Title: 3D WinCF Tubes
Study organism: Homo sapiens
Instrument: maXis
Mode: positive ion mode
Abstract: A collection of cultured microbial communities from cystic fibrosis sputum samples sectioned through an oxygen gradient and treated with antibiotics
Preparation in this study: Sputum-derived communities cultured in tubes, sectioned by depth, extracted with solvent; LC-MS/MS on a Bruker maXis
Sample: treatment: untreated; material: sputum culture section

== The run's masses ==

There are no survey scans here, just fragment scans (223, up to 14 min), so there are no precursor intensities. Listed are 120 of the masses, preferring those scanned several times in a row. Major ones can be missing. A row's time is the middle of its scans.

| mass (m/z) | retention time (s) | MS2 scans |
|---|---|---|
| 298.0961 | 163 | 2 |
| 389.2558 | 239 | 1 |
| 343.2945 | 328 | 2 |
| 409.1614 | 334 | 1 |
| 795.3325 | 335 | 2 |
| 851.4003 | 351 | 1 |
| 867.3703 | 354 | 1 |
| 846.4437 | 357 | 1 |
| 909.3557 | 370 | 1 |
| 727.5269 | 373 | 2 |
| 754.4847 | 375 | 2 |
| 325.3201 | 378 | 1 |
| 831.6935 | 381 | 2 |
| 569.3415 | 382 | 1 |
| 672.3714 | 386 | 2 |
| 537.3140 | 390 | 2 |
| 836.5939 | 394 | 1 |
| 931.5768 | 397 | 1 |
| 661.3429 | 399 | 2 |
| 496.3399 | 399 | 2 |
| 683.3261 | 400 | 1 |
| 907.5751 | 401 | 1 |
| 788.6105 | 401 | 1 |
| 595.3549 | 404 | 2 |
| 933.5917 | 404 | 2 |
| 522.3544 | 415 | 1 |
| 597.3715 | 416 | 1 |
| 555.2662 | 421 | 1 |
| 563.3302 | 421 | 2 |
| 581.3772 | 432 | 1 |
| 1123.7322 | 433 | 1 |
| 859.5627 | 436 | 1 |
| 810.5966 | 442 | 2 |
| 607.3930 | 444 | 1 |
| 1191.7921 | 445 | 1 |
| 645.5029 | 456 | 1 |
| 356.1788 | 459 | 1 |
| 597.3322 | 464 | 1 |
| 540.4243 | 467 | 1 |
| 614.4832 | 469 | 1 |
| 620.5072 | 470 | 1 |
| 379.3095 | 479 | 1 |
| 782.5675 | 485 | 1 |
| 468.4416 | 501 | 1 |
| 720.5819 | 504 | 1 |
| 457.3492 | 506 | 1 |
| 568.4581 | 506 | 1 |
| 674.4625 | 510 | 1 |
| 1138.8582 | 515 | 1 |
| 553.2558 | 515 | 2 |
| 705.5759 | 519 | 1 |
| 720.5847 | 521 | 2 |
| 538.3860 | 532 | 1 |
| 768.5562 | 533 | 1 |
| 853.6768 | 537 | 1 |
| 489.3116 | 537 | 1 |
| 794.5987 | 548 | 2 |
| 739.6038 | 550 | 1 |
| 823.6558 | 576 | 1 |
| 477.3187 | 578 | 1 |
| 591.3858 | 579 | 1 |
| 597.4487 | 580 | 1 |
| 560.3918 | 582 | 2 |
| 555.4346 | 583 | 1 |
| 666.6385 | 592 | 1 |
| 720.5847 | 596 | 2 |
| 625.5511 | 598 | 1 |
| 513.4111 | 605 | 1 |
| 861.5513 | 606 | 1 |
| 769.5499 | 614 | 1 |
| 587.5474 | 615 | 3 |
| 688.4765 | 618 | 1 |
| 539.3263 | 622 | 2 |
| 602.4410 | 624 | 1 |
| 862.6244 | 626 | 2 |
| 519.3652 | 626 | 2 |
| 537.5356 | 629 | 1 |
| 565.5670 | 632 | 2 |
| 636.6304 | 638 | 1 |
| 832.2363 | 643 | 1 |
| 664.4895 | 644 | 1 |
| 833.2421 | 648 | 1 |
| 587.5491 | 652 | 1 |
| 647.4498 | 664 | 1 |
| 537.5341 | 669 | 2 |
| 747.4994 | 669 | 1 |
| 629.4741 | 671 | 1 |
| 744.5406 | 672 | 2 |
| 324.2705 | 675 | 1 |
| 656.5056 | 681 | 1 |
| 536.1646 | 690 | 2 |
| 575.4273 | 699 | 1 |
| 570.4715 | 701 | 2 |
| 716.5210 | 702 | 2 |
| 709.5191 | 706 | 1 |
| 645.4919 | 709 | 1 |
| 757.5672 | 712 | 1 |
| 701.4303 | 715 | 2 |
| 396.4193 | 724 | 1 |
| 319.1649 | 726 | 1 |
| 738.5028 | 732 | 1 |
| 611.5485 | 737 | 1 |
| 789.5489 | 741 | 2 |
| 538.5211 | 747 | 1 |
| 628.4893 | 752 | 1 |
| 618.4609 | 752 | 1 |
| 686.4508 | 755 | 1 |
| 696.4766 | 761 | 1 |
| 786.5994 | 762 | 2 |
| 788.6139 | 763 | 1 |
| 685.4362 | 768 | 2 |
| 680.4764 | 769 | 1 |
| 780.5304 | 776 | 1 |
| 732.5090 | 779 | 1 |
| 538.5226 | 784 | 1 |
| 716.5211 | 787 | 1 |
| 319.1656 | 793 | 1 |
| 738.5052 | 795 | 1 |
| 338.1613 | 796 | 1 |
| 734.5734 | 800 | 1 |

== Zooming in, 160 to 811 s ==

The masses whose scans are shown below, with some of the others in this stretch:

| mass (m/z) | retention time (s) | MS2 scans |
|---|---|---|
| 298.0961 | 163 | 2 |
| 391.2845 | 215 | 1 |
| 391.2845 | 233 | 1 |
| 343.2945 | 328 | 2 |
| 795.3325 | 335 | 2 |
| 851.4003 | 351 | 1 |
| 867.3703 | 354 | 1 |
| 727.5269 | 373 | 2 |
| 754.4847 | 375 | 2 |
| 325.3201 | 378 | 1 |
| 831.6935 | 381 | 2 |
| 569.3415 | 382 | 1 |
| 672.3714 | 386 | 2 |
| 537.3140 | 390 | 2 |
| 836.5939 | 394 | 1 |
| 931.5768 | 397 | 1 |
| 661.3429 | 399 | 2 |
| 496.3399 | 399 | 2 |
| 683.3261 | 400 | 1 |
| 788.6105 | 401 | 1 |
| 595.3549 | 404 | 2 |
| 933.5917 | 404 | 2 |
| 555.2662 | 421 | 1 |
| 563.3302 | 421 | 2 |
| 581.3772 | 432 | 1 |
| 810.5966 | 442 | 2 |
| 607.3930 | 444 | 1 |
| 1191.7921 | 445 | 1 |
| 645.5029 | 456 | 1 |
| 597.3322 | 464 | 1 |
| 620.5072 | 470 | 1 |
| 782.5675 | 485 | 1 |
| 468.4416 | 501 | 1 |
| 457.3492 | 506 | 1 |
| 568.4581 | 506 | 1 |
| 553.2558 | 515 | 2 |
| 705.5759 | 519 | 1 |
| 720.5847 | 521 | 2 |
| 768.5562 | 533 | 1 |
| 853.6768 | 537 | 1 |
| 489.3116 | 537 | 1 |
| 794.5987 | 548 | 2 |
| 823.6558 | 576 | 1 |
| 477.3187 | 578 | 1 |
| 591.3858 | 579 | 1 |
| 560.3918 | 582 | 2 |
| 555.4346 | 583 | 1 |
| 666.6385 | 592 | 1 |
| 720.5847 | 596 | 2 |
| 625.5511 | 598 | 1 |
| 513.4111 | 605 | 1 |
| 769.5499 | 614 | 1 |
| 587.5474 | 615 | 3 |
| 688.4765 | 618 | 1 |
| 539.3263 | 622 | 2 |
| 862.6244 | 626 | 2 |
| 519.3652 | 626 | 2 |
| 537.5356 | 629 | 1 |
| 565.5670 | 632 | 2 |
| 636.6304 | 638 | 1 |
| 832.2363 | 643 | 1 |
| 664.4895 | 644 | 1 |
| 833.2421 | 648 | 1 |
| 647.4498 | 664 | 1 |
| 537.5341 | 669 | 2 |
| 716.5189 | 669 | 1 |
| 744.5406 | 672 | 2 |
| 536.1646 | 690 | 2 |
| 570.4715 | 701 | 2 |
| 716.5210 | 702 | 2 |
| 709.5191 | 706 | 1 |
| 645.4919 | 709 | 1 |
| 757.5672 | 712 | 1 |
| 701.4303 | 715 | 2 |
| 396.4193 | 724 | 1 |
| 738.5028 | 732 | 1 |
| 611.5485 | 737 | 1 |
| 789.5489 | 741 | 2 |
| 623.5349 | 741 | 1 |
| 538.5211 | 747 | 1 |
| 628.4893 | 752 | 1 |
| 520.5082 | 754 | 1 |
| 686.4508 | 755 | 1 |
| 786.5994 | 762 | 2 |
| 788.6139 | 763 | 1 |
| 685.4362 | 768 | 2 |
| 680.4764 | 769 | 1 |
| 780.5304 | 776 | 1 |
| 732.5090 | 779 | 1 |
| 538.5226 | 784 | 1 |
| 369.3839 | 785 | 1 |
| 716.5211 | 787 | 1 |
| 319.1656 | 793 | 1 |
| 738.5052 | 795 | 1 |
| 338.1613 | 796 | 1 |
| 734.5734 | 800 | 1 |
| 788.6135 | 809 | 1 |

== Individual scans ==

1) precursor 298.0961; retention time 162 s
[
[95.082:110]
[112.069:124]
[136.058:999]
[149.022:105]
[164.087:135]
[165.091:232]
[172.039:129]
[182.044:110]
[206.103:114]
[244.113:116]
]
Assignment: No confident formula. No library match.

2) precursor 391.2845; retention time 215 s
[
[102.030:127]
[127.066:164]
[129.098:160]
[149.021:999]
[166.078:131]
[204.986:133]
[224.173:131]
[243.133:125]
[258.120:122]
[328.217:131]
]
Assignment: Ion formula probably C24H39O4+. Much of the strong signal is not assigned to this ion.

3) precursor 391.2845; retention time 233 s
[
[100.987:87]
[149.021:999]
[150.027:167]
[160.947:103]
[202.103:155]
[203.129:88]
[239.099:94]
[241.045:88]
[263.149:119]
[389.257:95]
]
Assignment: Ion formula probably C24H39O4+. Much of the strong signal is not assigned to this ion.

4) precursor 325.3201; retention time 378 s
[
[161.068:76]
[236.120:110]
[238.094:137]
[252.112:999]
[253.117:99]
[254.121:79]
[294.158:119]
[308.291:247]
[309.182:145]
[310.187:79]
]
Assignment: Losses from the precursor: NH3 to 308.291. No confident formula. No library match.

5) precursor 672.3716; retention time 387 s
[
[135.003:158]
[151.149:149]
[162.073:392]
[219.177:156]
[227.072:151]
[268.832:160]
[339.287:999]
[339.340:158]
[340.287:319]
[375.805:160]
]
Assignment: A weak lead: PI 21:1, C30H55O13P, [M+NH4]+.

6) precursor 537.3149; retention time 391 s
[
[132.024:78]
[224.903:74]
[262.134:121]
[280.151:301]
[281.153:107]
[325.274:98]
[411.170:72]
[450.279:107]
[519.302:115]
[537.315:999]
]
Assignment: Ion formula probably C26H46N2NaO8+.
Peaks:
- 280.151 C13H23NNaO4+
- 325.274 C20H37O3+
- 411.170 C17H28N2NaO8+
- 450.279 C23H41NNaO6+ (C3H5NO2 lost)
- 519.302 C26H44N2NaO7+ (H2O lost)
- 537.315 C26H46N2NaO8+ (precursor)

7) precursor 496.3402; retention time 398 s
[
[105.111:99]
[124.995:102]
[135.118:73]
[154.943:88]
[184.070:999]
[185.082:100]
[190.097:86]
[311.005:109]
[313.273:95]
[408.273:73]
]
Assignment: Composition C24H51NO7P+; not identified further.

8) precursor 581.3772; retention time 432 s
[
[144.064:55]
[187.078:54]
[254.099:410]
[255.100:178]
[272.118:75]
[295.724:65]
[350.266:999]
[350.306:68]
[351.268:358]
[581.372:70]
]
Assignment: Ion formula probably C29H54N2NaO8+. Likely class: Organooxygen compounds.
Candidates for C29H54N2O8 [M+Na]+, with the chance of each:
- CCCCCCCCCCCCCC(=O)NC(C(=O)OC1OC(CO)C(O)C(O)C1NC(=O)CCC)C(C)C, p=0.38
- none of these, p=0.62
Peaks:
- 144.064 C6H10NO3+
- 254.099 C10H17NNaO5+
- 350.306 C22H40NO2+
- 581.372 C29H54N2NaO8+ (precursor)

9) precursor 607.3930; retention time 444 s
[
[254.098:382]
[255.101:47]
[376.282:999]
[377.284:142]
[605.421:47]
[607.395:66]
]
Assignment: Ion formula probably C31H56N2NaO8+.
Candidates for C31H56N2O8 [M+Na]+, with the chance of each:
- N-Butylglucosamine ester derivative A, CCCCCCCCC=CCCCCCC(=O)NC(C(=O)OC1OC(CO)C(O)C(O)C1NC(=O)CCC)C(C)C, p=0.18
- none of these, p=0.82
Peaks:
- 254.098 C10H17NNaO5+
- 607.395 C31H56N2NaO8+ (precursor)

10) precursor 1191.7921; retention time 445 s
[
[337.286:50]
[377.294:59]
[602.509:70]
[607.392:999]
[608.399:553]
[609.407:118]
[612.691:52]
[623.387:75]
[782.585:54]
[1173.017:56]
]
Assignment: Ion formula probably C62H112N4NaO16+. Another ion of the same compound would help confirm this. Much of the strong signal is not assigned to this ion.

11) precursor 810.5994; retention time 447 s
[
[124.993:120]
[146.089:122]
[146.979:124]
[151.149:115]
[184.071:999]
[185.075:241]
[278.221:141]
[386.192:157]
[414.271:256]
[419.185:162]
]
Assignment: C46H85NO8P+; most likely C46H84NO8P as [M+H]+. No structure assigned. Likely class: Glycerophospholipids.
Peaks:
- 151.149 C11H19+

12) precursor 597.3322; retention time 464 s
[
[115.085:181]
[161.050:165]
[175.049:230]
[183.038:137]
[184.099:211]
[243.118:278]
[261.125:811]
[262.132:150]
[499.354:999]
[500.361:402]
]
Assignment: Likely hexadecanoyl-4'-phosphopantetheine, CCCCCCCCCCCCCCCC(=O)SCCNC(=O)CCNC(=O)C(O)C(C)(C)COP(=O)(O)O or a close isomer (C27H53N2O8PS, [M+H]+).
Peaks:
- 115.085 C5H11N2O+
- 175.049 C9H7N2O2+
- 499.354 C27H51N2O4S+ (H3PO4 lost)

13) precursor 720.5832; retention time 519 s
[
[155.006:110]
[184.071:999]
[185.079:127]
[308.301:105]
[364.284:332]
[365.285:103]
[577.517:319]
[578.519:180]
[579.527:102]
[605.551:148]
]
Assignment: Ion formula probably C40H83NO7P+. This scan alone may not settle the call.
Peaks:
- 185.079 C9H13O4+
- 364.284 C22H38NO3+
- 577.517 C37H69O4+
- 605.551 C39H73O4+

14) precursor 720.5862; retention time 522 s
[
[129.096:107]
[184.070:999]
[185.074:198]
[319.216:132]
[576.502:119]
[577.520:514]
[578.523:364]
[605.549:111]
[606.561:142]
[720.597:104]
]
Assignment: C40H83NO7P+; most likely C40H82NO7P as [M+H]+. No structure assigned. This scan alone may not settle the call.
Peaks:
- 577.520 C37H69O4+
- 578.523 C33H73NO4P+
- 605.549 C39H73O4+
- 606.561 C35H77NO4P+

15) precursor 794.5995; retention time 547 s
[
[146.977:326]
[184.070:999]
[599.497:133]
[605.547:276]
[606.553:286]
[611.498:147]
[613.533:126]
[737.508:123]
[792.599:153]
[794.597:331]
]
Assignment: Ion formula probably C46H85NO7P+. This scan alone may not settle the call.

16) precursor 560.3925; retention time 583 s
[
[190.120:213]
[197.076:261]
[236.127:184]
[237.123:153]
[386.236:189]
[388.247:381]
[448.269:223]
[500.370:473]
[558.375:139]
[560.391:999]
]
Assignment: C31H55NNaO6+; most likely C31H55NO6 as [M+Na]+. No structure assigned. This scan alone may not settle the call.
Peaks:
- 190.120 C10H17NNaO+
- 388.247 C21H35NNaO4+
- 448.269 C23H39NNaO6+
- 500.370 C29H51NNaO4+ (C2H4O2 lost)
- 560.391 C31H55NNaO6+ (precursor)

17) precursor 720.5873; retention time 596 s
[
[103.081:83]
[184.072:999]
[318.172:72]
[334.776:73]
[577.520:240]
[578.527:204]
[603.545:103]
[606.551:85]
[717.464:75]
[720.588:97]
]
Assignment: Lipid: PC O-32:0 (C40H82NO7P, [M+H]+). Sum composition; the individual chains are not resolved.
Peaks:
- 184.072 C5H15NO4P+
- 577.520 C37H69O4+
- 578.527 C33H73NO4P+
- 603.545 C36H76O4P+
- 606.551 C35H77NO4P+
- 720.588 C40H83NO7P+ (precursor)

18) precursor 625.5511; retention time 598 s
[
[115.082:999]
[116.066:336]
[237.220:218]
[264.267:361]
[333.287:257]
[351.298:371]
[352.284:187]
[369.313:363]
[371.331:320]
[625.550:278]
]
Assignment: Ion formula probably C37H73N2O5+. Much of the strong signal is not assigned to this ion.

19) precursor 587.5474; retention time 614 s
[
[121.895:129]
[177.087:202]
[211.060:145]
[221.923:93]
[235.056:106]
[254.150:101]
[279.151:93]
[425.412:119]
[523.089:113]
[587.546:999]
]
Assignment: Composition C36H72N2NaO2+; not identified further. Another ion of the same compound would help confirm this.

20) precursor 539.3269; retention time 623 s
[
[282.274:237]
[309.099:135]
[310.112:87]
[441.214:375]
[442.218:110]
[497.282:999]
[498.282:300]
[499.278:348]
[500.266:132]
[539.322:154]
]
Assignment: Ion formula probably C31H49NaO4P+. Another ion of the same compound would help confirm this.
Peaks:
- 441.214 C24H35NaO4P+ (C7H14 lost)
- 497.282 C28H43NaO4P+ (C3H6 lost)
- 539.322 C31H49NaO4P+ (precursor)

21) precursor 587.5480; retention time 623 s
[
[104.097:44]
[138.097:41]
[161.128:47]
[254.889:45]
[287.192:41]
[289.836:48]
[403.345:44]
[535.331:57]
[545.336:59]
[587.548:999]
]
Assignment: Ion formula probably C36H72N2NaO2+. Another ion of the same compound would help confirm this.

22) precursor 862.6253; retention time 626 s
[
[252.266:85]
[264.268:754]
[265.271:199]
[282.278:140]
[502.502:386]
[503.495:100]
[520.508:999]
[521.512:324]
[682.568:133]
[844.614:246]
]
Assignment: A weak lead: Hex2Cer 34:1;O2, C46H87NO13, [M+H]+.
Peaks:
- 252.266 C17H34N+
- 264.268 C18H34N+
- 282.278 C18H36NO+
- 520.508 C34H66NO2+
- 844.614 C46H86NO12+ (H2O lost)

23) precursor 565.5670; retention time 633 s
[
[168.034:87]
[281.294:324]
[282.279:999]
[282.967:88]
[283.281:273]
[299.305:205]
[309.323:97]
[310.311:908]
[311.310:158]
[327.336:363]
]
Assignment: [M+H]+ of C36H72N2O2; a weak lead is N-[2-(hexadecanoylamino)ethyl]octadecanamide, CCCCCCCCCCCCCCCCCC(=O)NCCNC(=O)CCCCCCCCCCCCCCC or something close to it.
Peaks:
- 281.294 C18H37N2+
- 282.279 C18H36NO+
- 299.305 C18H39N2O+
- 309.323 C20H41N2+
- 310.311 C20H40NO+
- 327.336 C20H43N2O+

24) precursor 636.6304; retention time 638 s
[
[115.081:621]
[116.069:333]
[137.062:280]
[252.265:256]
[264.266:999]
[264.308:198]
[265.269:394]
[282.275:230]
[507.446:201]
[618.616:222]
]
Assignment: Fragments are those of a ceramide. Mass fits Cer 18:1;O2/23:0, C41H81NO3, as [M+H]+.
Peaks:
- 264.266 C18H34N+
- 618.616 C41H80NO2+ (H2O lost)

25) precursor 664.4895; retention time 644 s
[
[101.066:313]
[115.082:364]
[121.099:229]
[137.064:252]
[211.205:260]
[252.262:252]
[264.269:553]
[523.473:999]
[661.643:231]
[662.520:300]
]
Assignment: phosphatidylethanolamine; PE 30:0; C35H70NO8P; [M+H]+.
Peaks:
- 211.205 C14H27O+
- 264.269 C18H34N+
- 523.473 C33H63O4+

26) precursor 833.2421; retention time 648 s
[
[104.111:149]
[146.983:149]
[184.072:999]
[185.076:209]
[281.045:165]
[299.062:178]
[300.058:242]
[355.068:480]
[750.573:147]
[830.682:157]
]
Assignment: Reads as siloxane background ion. This scan alone may not settle the call.

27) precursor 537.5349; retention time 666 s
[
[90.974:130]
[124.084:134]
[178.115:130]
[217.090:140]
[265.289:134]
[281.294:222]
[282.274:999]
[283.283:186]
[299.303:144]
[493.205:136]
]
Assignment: Ion formula probably C34H69N2O2+. Much of the strong signal is not assigned to this ion.

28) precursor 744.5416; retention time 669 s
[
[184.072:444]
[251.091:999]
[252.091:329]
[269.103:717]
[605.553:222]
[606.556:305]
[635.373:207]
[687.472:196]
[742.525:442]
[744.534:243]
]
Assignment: Formula candidates: C44H74NO8+ 0.26. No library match.

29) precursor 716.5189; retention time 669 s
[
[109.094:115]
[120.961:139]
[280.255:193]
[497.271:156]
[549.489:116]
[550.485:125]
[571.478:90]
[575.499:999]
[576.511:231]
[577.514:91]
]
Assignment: Fragments are those of a phosphatidylethanolamine. Mass fits PE 34:2, C39H74NO8P, as [M+H]+.
Peaks:
- 575.499 C37H67O4+
- 576.511 C33H71NO4P+

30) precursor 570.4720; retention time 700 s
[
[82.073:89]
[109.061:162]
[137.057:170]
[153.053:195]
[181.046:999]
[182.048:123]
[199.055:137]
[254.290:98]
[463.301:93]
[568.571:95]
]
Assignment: Ion formula probably C33H64NO6+. This scan alone may not settle the call. Much of the strong signal is not assigned to this ion.

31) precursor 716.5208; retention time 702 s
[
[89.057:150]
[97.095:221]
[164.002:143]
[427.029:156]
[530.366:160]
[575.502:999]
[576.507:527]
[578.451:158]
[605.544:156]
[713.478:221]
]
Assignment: PE 34:2, C39H74NO8P, [M+H]+; phosphatidylethanolamine by its class-specific fragments.
Peaks:
- 575.502 C37H67O4+
- 576.507 C33H71NO4P+

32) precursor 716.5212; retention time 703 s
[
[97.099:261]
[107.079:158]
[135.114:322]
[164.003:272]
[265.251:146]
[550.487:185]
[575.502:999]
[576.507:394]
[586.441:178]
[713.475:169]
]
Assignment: PE 34:2, C39H74NO8P, [M+H]+; phosphatidylethanolamine by its class-specific fragments.
Peaks:
- 265.251 C18H33O+
- 575.502 C37H67O4+

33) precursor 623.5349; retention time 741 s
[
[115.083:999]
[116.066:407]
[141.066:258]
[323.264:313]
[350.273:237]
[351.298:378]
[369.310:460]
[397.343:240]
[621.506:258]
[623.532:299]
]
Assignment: Ion formula probably C37H71N2O5+.

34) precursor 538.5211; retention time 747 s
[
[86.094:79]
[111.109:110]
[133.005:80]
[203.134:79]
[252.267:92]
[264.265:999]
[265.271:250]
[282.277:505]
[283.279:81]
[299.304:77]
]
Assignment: Fragments are those of a ceramide. Mass fits Cer 18:1;O2/16:0, C34H67NO3, as [M+H]+. Double-bond positions are not determined.
Peaks:
- 252.267 C17H34N+
- 264.265 C18H34N+
- 282.277 C18H36NO+

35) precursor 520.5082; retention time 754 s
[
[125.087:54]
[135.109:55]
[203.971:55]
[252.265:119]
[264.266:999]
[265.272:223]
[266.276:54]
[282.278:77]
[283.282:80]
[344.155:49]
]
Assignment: Lipid: Cer 18:1;O2/16:0 (C34H67NO3, [M+H-H2O]+).
Peaks:
- 264.266 C18H34N+
- 282.278 C18H36NO+

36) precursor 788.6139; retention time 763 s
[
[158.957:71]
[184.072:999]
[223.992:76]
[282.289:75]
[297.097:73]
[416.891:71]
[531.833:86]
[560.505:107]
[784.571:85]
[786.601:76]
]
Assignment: PC 36:1, C44H86NO8P, [M+H]+; phosphatidylcholine by its class-specific fragments.
Peaks:
- 184.072 C5H15NO4P+
- 560.505 C36H66NO3+

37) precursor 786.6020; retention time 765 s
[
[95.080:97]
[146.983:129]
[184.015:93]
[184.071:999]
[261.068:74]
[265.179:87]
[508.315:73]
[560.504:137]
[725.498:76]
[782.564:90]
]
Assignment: Ion formula probably C44H85NO8P+.
Peaks:
- 146.983 C4H4O4P+
- 184.015 C7H7NO3P+
- 265.179 C16H25O3+
- 560.504 C36H66NO3+

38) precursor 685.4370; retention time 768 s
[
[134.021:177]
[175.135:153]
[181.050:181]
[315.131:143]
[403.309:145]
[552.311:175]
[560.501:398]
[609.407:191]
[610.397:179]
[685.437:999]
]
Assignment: Ion formula probably C42H63NaO4P+. Another ion of the same compound would help confirm this.

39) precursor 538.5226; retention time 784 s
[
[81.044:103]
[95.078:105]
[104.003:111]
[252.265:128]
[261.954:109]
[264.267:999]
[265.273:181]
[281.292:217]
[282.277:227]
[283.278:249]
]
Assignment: A weak lead: Cer 34:1;O2, C34H67NO3, [M+H]+.
Peaks:
- 264.267 C18H34N+
- 282.277 C18H36NO+

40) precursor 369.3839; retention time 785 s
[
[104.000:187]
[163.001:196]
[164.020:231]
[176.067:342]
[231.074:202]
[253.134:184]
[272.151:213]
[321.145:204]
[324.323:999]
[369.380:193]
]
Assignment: Ion formula probably C23H49N2O+.

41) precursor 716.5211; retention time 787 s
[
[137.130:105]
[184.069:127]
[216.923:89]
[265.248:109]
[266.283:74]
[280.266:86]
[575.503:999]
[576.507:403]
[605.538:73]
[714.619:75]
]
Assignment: Composition C39H75NO8P+; not identified further.
Peaks:
- 266.283 C18H36N+
- 575.503 C37H67O4+

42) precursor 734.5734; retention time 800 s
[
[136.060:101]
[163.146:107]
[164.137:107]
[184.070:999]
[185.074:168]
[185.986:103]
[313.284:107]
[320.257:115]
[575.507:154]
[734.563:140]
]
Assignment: Ion formula probably C40H81NO8P+.

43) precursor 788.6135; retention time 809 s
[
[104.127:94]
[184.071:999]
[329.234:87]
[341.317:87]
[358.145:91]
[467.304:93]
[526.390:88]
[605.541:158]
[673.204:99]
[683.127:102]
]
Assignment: Fragments are those of a phosphatidylcholine. Mass fits PC 36:1, C44H86NO8P, as [M+H]+.
Peaks:
- 341.317 C25H41+

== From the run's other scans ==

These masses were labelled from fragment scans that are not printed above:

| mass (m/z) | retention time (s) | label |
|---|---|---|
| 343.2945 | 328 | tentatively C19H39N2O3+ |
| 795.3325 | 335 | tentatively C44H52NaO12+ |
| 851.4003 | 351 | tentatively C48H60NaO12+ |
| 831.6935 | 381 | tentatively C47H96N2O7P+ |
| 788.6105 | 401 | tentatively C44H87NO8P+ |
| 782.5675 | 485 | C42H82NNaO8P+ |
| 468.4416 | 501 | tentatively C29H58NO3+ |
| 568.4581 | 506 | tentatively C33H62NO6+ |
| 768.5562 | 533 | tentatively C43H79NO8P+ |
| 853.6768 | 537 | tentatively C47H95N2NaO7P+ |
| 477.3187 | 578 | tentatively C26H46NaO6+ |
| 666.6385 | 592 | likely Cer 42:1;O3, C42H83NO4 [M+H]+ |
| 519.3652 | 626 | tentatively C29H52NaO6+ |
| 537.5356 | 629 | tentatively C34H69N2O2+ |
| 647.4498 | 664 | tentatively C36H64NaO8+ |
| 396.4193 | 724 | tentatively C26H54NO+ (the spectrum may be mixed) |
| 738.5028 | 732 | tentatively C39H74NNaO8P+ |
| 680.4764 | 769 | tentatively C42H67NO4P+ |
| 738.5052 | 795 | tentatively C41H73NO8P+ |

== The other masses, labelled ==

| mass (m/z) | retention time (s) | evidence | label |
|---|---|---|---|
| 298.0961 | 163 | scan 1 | unknown |
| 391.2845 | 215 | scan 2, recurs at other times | tentatively C24H39O4+ (the spectrum may be mixed) (perhaps background, or a peak's tail) |
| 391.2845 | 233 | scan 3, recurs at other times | tentatively C24H39O4+ (the spectrum may be mixed) (perhaps background, or a peak's tail) |
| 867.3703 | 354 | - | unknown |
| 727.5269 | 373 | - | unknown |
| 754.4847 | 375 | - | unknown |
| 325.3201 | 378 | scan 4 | unknown |
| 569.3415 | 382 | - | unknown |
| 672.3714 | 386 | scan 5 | tentatively PI 21:1, C30H55O13P [M+NH4]+ |
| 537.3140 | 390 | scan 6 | tentatively C26H46N2NaO8+ |
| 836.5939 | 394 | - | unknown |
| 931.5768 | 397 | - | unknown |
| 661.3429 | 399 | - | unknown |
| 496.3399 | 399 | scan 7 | probably C24H51NO7P+ |
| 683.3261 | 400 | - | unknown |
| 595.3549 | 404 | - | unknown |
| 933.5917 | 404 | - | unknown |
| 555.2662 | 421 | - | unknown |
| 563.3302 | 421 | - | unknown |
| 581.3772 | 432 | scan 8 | tentatively C29H54N2NaO8+ |
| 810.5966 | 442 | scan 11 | probably C46H84NO8P [M+H]+ |
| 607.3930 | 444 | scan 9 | tentatively C31H56N2NaO8+ |
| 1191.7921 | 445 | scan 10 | tentatively C62H112N4NaO16+ (the spectrum may be mixed) |
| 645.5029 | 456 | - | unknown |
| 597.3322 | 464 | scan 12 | likely hexadecanoyl-4'-phosphopantetheine or an isomer, C27H53N2O8PS [M+H]+ |
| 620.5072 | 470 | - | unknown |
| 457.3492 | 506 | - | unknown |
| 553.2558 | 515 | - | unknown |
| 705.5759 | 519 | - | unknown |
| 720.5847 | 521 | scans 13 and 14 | probably C40H82NO7P [M+H]+ |
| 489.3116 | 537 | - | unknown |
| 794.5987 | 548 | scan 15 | tentatively C46H85NO7P+ |
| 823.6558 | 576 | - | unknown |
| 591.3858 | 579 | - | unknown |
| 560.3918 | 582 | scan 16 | probably C31H55NO6 [M+Na]+ |
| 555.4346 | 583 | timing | probably [M+NH4]+ of the molecule that gives 560.3918 (C31H55NO6) |
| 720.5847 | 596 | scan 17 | PC O-32:0, C40H82NO7P [M+H]+ |
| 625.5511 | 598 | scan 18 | tentatively C37H73N2O5+ (the spectrum may be mixed) |
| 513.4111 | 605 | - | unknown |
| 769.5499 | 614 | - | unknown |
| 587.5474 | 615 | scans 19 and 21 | probably C36H72N2NaO2+ |
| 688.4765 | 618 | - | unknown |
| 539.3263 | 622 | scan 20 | tentatively C31H49NaO4P+ |
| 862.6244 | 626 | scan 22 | tentatively Hex2Cer 34:1;O2, C46H87NO13 [M+H]+ |
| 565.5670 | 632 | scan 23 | tentatively N-[2-(hexadecanoylamino)ethyl]octadecanamide or an isomer, C36H72N2O2 [M+H]+, usually a lab contaminant |
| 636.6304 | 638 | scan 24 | Cer 18:1;O2/23:0, C41H81NO3 [M+H]+ |
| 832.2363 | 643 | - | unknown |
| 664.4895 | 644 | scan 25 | PE 30:0, C35H70NO8P [M+H]+ |
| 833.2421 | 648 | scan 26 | probably a siloxane background ion |
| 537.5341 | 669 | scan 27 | tentatively C34H69N2O2+ (the spectrum may be mixed) |
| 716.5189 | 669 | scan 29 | PE 34:2, C39H74NO8P [M+H]+ |
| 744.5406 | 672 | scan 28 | unknown |
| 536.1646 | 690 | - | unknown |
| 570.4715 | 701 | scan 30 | tentatively C33H64NO6+ (the spectrum may be mixed) |
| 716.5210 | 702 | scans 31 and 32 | PE 34:2, C39H74NO8P [M+H]+ |
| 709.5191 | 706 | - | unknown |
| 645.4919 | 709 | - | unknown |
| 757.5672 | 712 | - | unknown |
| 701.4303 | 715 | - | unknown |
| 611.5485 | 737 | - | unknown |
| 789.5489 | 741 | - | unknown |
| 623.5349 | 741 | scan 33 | tentatively C37H71N2O5+ |
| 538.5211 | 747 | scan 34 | Cer 18:1;O2/16:0, C34H67NO3 [M+H]+ |
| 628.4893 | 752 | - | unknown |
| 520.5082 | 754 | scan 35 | Cer 18:1;O2/16:0, C34H67NO3 [M+H-H2O]+ |
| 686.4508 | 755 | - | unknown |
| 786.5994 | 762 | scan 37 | tentatively C44H85NO8P+ |
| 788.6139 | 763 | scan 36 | PC 36:1, C44H86NO8P [M+H]+ |
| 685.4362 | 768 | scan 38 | tentatively C42H63NaO4P+ |
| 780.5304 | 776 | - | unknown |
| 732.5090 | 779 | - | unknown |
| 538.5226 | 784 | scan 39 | tentatively Cer 34:1;O2, C34H67NO3 [M+H]+ |
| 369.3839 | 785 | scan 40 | tentatively C23H49N2O+ |
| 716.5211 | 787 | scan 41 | C39H75NO8P+ |
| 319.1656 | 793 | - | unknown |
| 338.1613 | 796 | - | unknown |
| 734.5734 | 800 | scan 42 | tentatively C40H81NO8P+ |
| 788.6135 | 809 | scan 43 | PC 36:1, C44H86NO8P [M+H]+ |

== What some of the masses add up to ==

- At 582 s, 2 masses probably come from one molecule, C31H55NO6: 560.3918 [M+Na]+ and 555.4346 [M+NH4]+.